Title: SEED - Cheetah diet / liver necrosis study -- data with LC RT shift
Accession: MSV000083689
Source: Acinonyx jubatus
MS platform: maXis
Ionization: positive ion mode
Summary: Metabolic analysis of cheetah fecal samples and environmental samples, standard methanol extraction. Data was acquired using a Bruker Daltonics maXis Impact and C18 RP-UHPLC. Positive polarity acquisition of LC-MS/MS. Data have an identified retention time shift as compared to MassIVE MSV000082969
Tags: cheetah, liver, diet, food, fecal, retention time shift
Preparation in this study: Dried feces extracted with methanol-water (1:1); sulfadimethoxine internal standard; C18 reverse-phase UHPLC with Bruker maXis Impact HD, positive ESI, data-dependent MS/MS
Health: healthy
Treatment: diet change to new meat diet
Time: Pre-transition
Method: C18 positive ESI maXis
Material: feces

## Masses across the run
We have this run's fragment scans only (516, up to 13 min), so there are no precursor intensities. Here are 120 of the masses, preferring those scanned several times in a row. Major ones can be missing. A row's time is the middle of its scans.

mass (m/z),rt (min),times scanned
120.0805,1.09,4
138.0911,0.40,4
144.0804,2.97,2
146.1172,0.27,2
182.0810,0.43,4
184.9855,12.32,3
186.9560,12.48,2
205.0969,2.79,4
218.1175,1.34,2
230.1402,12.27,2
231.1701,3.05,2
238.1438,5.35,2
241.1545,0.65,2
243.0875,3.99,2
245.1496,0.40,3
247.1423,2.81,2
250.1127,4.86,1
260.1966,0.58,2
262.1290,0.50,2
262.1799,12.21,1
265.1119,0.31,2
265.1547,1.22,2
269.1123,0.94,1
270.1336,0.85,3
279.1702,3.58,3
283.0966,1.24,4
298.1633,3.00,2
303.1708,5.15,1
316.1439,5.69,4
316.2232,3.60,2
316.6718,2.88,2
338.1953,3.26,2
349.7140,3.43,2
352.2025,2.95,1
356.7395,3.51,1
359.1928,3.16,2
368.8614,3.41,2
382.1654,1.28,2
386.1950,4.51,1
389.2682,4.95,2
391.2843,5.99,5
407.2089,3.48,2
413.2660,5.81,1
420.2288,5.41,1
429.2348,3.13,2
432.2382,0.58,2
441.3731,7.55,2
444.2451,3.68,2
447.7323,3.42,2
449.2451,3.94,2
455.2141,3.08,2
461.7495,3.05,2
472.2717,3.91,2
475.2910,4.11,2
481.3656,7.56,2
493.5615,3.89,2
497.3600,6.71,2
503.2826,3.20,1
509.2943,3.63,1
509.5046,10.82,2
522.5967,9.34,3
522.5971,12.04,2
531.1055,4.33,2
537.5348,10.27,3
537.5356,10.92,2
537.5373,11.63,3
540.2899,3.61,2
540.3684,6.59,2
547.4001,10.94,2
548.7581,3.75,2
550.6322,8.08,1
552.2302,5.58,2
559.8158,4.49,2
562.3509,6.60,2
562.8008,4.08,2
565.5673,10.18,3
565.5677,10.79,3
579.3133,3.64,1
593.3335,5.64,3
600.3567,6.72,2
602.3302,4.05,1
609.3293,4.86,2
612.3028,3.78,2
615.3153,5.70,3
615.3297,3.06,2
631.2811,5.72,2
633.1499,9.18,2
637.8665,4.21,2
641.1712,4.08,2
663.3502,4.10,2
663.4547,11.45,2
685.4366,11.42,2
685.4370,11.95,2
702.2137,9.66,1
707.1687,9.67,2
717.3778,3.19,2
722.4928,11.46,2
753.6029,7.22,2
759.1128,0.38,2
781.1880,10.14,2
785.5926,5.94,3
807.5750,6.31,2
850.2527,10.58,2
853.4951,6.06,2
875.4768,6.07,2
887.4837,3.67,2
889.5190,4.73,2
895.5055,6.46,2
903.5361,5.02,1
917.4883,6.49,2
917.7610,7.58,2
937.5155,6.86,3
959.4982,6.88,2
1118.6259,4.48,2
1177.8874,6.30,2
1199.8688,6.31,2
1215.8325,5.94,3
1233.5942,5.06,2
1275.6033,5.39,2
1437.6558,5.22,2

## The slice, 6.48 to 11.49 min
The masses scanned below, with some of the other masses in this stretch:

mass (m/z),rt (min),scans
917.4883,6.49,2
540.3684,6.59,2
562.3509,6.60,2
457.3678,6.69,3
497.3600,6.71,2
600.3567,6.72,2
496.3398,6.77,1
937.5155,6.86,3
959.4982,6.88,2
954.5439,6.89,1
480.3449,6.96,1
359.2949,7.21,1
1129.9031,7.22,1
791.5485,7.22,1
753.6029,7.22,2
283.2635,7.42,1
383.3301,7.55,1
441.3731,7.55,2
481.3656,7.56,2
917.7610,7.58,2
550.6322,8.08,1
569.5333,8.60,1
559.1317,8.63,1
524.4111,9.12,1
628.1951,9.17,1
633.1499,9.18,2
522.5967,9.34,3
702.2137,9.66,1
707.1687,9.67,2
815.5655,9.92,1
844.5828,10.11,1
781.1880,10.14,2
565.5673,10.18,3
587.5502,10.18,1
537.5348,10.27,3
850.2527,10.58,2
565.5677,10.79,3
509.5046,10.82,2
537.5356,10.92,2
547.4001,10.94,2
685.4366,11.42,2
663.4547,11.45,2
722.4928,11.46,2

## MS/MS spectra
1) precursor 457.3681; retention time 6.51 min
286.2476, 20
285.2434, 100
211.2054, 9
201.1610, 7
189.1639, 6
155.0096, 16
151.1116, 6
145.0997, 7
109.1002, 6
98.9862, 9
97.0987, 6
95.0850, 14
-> Ion formula probably C30H49O3+.

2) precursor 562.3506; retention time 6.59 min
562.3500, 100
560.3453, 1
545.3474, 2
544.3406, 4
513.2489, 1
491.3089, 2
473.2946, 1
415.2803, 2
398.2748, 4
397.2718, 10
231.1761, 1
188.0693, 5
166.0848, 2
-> Likely Phenylalanine conjugated chenodeoxycholic acid, CC(CCC(=O)NC(Cc1ccccc1)C(=O)O)C1CCC2C3C(O)CC4CC(O)CCC4(C)C3CCC12C or a close isomer (C33H49NO5, [M+Na]+). (p = 0.76). Class: Steroids and steroid derivatives. A better scan would help confirm this.
Assigned peaks:
  545.3474 C33H48NNaO4+•
  544.3406 C33H47NNaO4+ (loss of H2O)
  415.2803 C24H40NaO4+
  188.0693 C11H10NO2+

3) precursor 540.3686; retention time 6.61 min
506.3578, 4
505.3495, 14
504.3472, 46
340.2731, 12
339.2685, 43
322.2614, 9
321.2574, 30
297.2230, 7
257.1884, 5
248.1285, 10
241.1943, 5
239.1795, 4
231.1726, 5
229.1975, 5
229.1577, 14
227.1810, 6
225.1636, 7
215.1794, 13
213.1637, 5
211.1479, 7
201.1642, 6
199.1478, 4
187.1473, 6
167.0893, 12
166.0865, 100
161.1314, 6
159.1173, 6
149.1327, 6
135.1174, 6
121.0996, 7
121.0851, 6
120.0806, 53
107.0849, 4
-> Appears at about the same time as scan 2, and the two masses fit one molecule, C33H49NO5, as [M+Na]+ there and [M+H]+ here. From this scan alone: Putatively Phe-DCA (C33H49NO5, [M+H]+): CC(CCC(=O)NC(Cc1ccccc1)C(=O)O)C1CCC2C3CCC4CC(O)CCC4(C)C3CC(O)C12C Could also be Phenylalanine conjugated chenodeoxycholic acid (CC(CCC(=O)NC(Cc1ccccc1)C(=O)O)C1CCC2C3C(O)CC4CC(O)CCC4(C)C3CCC12C).
Assigned peaks:
  504.3472 C33H46NO3+ (loss of 2 H2O)
  339.2685 C24H35O+
  321.2574 C24H33+
  248.1285 C14H18NO3+
  241.1943 C18H25+
  239.1795 C18H23+
  229.1577 C16H21O+
  225.1636 C17H21+
  215.1794 C16H23+
  213.1637 C16H21+
  211.1479 C16H19+
  201.1642 C15H21+
  199.1478 C15H19+
  187.1473 C14H19+
  166.0865 C9H12NO2+
  161.1314 C12H17+
  159.1173 C12H15+
  149.1327 C11H17+
  135.1174 C10H15+
  120.0806 C8H10N+
  107.0849 C8H11+

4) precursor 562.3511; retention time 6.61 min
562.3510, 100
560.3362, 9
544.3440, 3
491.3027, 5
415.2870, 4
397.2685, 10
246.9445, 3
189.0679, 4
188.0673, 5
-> Ion formula C33H49NNaO5+; adduct and structure open.

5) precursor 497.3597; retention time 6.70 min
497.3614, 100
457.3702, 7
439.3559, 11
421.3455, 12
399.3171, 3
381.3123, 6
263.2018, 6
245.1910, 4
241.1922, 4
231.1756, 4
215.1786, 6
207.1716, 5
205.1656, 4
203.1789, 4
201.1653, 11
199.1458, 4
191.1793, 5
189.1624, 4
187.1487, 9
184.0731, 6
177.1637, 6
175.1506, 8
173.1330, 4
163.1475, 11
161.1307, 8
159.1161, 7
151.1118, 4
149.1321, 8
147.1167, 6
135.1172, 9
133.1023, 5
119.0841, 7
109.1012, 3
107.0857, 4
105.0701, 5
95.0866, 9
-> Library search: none. Formula: undetermined. By mass alone: 163.1475 C12H19+, 159.1161 C12H15+, 151.1118 C10H15O+, 149.1321 C11H17+, 147.1167 C11H15+, 135.1172 C10H15+, 109.1012 C8H13+, 107.0857 C8H11+, 105.0701 C8H9+.

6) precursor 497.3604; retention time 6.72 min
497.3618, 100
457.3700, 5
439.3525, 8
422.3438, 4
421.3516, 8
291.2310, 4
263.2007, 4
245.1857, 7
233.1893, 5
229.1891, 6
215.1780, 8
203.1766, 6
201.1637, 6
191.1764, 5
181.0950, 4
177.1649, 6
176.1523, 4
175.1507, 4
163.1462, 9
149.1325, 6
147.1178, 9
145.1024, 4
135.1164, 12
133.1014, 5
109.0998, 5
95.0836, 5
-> Ion formula probably C30H50NaO4+. (p = 0.80).
Assigned peaks:
  497.3618 C30H50NaO4+ (precursor)
  439.3525 C28H48NaO2+ (loss of C2H2O2)
  291.2310 C19H31O2+
  263.2007 C17H27O2+
  233.1893 C16H25O+
  201.1637 C15H21+
  149.1325 C11H17+
  135.1164 C10H15+
  133.1014 C10H13+

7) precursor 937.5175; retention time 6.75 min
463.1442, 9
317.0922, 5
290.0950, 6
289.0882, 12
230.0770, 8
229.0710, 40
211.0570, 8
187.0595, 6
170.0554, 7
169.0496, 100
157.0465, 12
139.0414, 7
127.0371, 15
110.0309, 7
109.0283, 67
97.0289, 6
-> Ion formula C49H77O17+; adduct and structure open. (p = 0.99).
Assigned peaks:
  463.1442 C19H27O13+
  229.0710 C10H13O6+
  187.0595 C8H11O5+
  169.0496 C8H9O4+
  109.0283 C6H5O2+
  97.0289 C5H5O2+

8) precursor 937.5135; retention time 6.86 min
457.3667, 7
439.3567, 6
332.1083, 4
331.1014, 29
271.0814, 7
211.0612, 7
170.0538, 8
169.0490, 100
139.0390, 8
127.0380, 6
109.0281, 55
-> Ion formula C49H77O17+; adduct and structure open. (p = 0.94). Class: Prenol lipids.
Assigned peaks:
  457.3667 C30H49O3+
  439.3567 C30H47O2+
  331.1014 C14H19O9+
  271.0814 C12H15O7+
  169.0490 C8H9O4+
  139.0390 C7H7O3+
  127.0380 C6H7O3+
  109.0281 C6H5O2+

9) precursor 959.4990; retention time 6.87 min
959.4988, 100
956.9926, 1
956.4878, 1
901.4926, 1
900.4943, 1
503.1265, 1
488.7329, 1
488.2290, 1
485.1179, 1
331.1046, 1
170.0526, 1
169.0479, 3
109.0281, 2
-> Ion formula C49H76NaO17+; adduct and structure open. This ion alone may not settle the call.

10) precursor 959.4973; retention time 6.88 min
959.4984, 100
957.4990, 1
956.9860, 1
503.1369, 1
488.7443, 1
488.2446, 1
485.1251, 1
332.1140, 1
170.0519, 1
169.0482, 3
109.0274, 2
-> C49H76NaO17+; most likely C49H76O17 as [M+Na]+. No structure assigned. This ion alone may not settle the call. (p = 0.91).
Assigned peaks:
  959.4984 C49H76NaO17+ (precursor)
  485.1251 C19H26NaO13+
  169.0482 C8H9O4+
  109.0274 C6H5O2+

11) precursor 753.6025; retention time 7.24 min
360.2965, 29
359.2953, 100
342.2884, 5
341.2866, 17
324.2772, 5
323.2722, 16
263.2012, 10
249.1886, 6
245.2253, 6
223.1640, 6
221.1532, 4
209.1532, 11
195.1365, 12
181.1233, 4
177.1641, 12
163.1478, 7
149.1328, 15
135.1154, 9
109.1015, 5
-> Ion formula C48H81O6+; adduct and structure open. (p = 1.00).
Assigned peaks:
  359.2953 C24H39O2+
  323.2722 C24H35+
  263.2012 C17H27O2+
  245.2253 C18H29+
  221.1532 C14H21O2+
  209.1532 C13H21O2+
  177.1641 C13H21+
  163.1478 C12H19+
  149.1328 C11H17+
  109.1015 C8H13+

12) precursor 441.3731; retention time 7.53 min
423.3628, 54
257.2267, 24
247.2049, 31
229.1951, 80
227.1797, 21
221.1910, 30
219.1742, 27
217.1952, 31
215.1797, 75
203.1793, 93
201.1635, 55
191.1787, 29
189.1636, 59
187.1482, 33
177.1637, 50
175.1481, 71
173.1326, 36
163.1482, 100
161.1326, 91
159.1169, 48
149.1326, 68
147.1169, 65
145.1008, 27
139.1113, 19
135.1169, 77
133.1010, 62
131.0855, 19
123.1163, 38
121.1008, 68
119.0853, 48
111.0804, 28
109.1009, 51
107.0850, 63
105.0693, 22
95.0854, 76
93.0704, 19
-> Soyaspongenol C, C30H48O2, [M+H]+, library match (level 2). SMILES C12=CCC3C4(C)CCC(O)C(C)(CO)C4CCC3(C)C1(C)CCC1(C)C=CC(C)(C)CC21. Class: Lipids and lipid-like molecules / Prenol lipids.
Assigned peaks:
  423.3628 C30H47O+ (loss of H2O)
  257.2267 C19H29+
  247.2049 C17H27O+
  229.1951 C17H25+
  227.1797 C17H23+
  219.1742 C15H23O+
  217.1952 C16H25+
  215.1797 C16H23+
  203.1793 C15H23+
  201.1635 C15H21+
  191.1787 C14H23+
  189.1636 C14H21+
  187.1482 C14H19+
  177.1637 C13H21+
  175.1481 C13H19+
  173.1326 C13H17+
  163.1482 C12H19+
  161.1326 C12H17+
  159.1169 C12H15+
  149.1326 C11H17+
  147.1169 C11H15+
  145.1008 C11H13+
  135.1169 C10H15+
  133.1010 C10H13+
  131.0855 C10H11+
  123.1163 C9H15+
  121.1008 C9H13+
  119.0853 C9H11+
  111.0804 C7H11O+
  109.1009 C8H13+
  107.0850 C8H11+
  105.0693 C8H9+
  95.0854 C7H11+
  93.0704 C7H9+

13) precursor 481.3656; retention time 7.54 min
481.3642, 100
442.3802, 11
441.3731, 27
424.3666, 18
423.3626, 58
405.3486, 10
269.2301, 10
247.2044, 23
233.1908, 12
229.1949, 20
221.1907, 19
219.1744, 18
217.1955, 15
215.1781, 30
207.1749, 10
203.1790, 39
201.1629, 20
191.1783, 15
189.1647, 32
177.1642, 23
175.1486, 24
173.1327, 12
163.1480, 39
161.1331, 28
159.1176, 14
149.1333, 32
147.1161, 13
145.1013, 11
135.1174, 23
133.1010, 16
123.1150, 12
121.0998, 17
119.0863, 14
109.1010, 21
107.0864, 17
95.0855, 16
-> C30H50NaO3+; most likely C30H50O3 as [M+Na]+. No structure assigned. (p = 0.87).
Assigned peaks:
  481.3642 C30H50NaO3+ (precursor)
  441.3731 C30H49O2+ (loss of HNaO)
  423.3626 C30H47O+
  247.2044 C17H27O+
  229.1949 C17H25+
  219.1744 C15H23O+
  217.1955 C16H25+
  215.1781 C16H23+
  207.1749 C14H23O+
  203.1790 C15H23+
  201.1629 C15H21+
  191.1783 C14H23+
  177.1642 C13H21+
  175.1486 C13H19+
  173.1327 C13H17+
  163.1480 C12H19+
  161.1331 C12H17+
  147.1161 C11H15+
  145.1013 C11H13+
  135.1174 C10H15+
  133.1010 C10H13+
  109.1010 C8H13+
  95.0855 C7H11+

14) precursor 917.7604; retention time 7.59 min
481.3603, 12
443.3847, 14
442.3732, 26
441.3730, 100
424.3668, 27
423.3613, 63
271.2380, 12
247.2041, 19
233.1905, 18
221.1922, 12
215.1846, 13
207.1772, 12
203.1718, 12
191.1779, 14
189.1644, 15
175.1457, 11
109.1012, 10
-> Appears at about the same time as scan 13, and the two masses fit one molecule, C30H50O3, as [M+Na]+ there and [2M+H]+ here. That would make the ion C60H101O6+.
Assigned peaks:
  441.3730 C30H49O2+
  423.3613 C30H47O+
  247.2041 C17H27O+
  233.1905 C16H25O+
  189.1644 C14H21+
  109.1012 C8H13+

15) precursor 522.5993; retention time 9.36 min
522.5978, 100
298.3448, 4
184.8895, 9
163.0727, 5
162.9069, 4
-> Ion formula probably C36H76N+. A better scan would help confirm this.

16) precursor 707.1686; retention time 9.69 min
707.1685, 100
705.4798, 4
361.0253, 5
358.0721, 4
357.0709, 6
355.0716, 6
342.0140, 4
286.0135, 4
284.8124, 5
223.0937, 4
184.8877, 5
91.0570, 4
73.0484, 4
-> Likely siloxane background ion. A better scan would help confirm this. (p = 0.93)

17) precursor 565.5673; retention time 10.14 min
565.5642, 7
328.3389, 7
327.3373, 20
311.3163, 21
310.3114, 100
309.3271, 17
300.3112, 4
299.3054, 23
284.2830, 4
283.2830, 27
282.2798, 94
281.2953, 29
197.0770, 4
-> Ion formula C36H73N2O2+; adduct and structure open. (p = 1.00). Class: Fatty Acyls.
Assigned peaks:
  565.5642 C36H73N2O2+ (precursor)
  327.3373 C20H43N2O+
  309.3271 C20H41N2+
  299.3054 C18H39N2O+
  282.2798 C18H36NO+
  281.2953 C18H37N2+

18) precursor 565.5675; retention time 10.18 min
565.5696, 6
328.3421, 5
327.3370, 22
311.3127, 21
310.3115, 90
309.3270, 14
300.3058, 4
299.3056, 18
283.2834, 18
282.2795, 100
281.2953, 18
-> Likely N-[2-(hexadecanoylamino)ethyl]octadecanamide, CCCCCCCCCCCCCCCCCC(=O)NCCNC(=O)CCCCCCCCCCCCCCC or a close isomer (C36H72N2O2, [M+H]+). (p = 0.73). Class: Fatty Acyls.
Assigned peaks:
  565.5696 C36H73N2O2+ (precursor)
  327.3370 C20H43N2O+
  309.3270 C20H41N2+
  299.3056 C18H39N2O+
  282.2795 C18H36NO+
  281.2953 C18H37N2+

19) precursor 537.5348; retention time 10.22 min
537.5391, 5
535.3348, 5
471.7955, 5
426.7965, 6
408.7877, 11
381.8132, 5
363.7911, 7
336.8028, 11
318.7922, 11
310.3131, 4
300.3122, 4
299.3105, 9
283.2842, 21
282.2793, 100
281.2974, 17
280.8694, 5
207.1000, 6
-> Tentatively N-[2-(hexadecanoylamino)ethyl]hexadecanamide, CCCCCCCCCCCCCCCC(=O)NCCNC(=O)CCCCCCCCCCCCCCC or a related isomer (C34H68N2O2, [M+H]+). (p = 0.63). Class: Fatty Acyls.
Assigned peaks:
  537.5391 C34H69N2O2+ (precursor)
  282.2793 C18H36NO+

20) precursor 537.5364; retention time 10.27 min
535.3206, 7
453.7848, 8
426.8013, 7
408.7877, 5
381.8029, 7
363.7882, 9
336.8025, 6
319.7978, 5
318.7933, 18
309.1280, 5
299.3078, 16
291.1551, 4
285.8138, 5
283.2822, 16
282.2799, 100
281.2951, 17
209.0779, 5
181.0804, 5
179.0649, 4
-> Tentatively N-[2-(hexadecanoylamino)ethyl]hexadecanamide, CCCCCCCCCCCCCCCC(=O)NCCNC(=O)CCCCCCCCCCCCCCC or a related isomer (C34H68N2O2, [M+H]+). (p = 0.63). Class: Fatty Acyls.
Assigned peaks:
  282.2799 C18H36NO+
  281.2951 C18H37N2+

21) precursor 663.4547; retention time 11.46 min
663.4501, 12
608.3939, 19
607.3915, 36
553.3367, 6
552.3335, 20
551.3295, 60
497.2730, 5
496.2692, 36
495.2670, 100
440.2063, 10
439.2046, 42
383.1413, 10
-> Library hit: Tris(2,4-di-tert-butylphenyl)phosphate; C42H63O4P; [M+H]+; CC(C)(C)c1ccc(OP(=O)(Oc2ccc(C(C)(C)C)cc2C(C)(C)C)Oc2ccc(C(C)(C)C)cc2C(C)(C)C)c(C(C)(C)C)c1. Isomers are not excluded. (Organic acids and derivatives / Organic phosphoric acids and derivatives).
Assigned peaks:
  663.4501 C42H64O4P+ (precursor)
  607.3915 C38H56O4P+ (loss of C4H8)
  551.3295 C34H48O4P+
  495.2670 C30H40O4P+
  383.1413 C22H24O4P+

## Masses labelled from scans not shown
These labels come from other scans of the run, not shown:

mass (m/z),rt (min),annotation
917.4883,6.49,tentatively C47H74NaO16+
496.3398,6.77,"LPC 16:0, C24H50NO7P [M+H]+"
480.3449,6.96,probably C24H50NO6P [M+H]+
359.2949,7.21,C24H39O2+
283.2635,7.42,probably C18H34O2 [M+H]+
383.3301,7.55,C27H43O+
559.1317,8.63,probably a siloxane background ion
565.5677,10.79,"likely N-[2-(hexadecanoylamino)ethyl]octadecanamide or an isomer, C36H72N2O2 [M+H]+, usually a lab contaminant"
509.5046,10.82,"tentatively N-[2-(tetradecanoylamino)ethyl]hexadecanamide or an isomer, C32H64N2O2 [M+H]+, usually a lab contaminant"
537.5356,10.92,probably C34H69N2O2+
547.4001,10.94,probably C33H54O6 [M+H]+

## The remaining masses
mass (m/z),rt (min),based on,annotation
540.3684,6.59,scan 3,"putatively Phe-DCA or an isomer, C33H49NO5 [M+H]+"
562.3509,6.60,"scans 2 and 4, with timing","likely Phenylalanine conjugated chenodeoxycholic acid or an isomer, C33H49NO5 [M+Na]+, though it may just be [M+Na]+ of the molecule that gives 540.3684 (putatively Phe-DCA or an isomer)"
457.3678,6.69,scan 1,tentatively C30H49O3+
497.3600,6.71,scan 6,tentatively C30H50NaO4+
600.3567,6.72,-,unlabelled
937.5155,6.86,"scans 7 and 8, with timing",probably [M+H]+ of the molecule that gives 959.4982 (C49H76O17)
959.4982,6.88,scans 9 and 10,probably C49H76O17 [M+Na]+
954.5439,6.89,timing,probably [M+NH4]+ of the molecule that gives 959.4982 (C49H76O17)
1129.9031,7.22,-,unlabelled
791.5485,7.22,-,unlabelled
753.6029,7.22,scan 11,C48H81O6+
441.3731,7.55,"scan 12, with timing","putatively Soyaspongenol C, C30H48O2 [M+H]+, though it may just be [M+H-H2O]+ of the molecule that gives 481.3656 (C30H50O3)"
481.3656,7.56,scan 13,probably C30H50O3 [M+Na]+
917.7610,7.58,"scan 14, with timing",probably [2M+H]+ of the molecule that gives 481.3656 (C30H50O3)
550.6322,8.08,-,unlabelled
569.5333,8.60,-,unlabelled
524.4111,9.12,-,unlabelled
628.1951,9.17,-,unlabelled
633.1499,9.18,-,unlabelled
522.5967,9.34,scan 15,tentatively C36H76N+
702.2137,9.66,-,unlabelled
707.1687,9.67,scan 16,probably a siloxane background ion
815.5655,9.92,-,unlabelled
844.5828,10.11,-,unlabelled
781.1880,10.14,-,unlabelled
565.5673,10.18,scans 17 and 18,"likely N-[2-(hexadecanoylamino)ethyl]octadecanamide or an isomer, C36H72N2O2 [M+H]+, usually a lab contaminant"
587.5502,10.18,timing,"probably [M+Na]+ of the molecule that gives 565.5673 (likely N-[2-(hexadecanoylamino)ethyl]octadecanamide or an isomer), usually a lab contaminant"
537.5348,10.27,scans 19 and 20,"tentatively N-[2-(hexadecanoylamino)ethyl]hexadecanamide or an isomer, C34H68N2O2 [M+H]+, usually a lab contaminant"
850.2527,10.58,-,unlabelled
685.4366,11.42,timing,"probably [M+Na]+ of the molecule that gives 663.4547 (putatively Tris(2,4-di-tert-butylphenyl)phosphate), usually a lab contaminant"
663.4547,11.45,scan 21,"putatively Tris(2,4-di-tert-butylphenyl)phosphate, C42H63O4P [M+H]+, usually a lab contaminant"
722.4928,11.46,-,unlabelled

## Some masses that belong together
- At 6.88 min, 3 masses probably come from one molecule, C49H76O17: 959.4982 [M+Na]+, 937.5155 [M+H]+ and 954.5439 [M+NH4]+.
- At 7.56 min, 2 masses probably come from one molecule, C30H50O3: 481.3656 [M+Na]+ and 917.7610 [2M+H]+.
- At 10.18 min, 2 masses probably come from one molecule, likely N-[2-(hexadecanoylamino)ethyl]octadecanamide or an isomer (C36H72N2O2), usually a lab contaminant: 565.5673 [M+H]+ and 587.5502 [M+Na]+.
- At 11.45 min, 2 masses probably come from one molecule, putatively Tris(2,4-di-tert-butylphenyl)phosphate (C42H63O4P), usually a lab contaminant: 663.4547 [M+H]+ and 685.4366 [M+Na]+.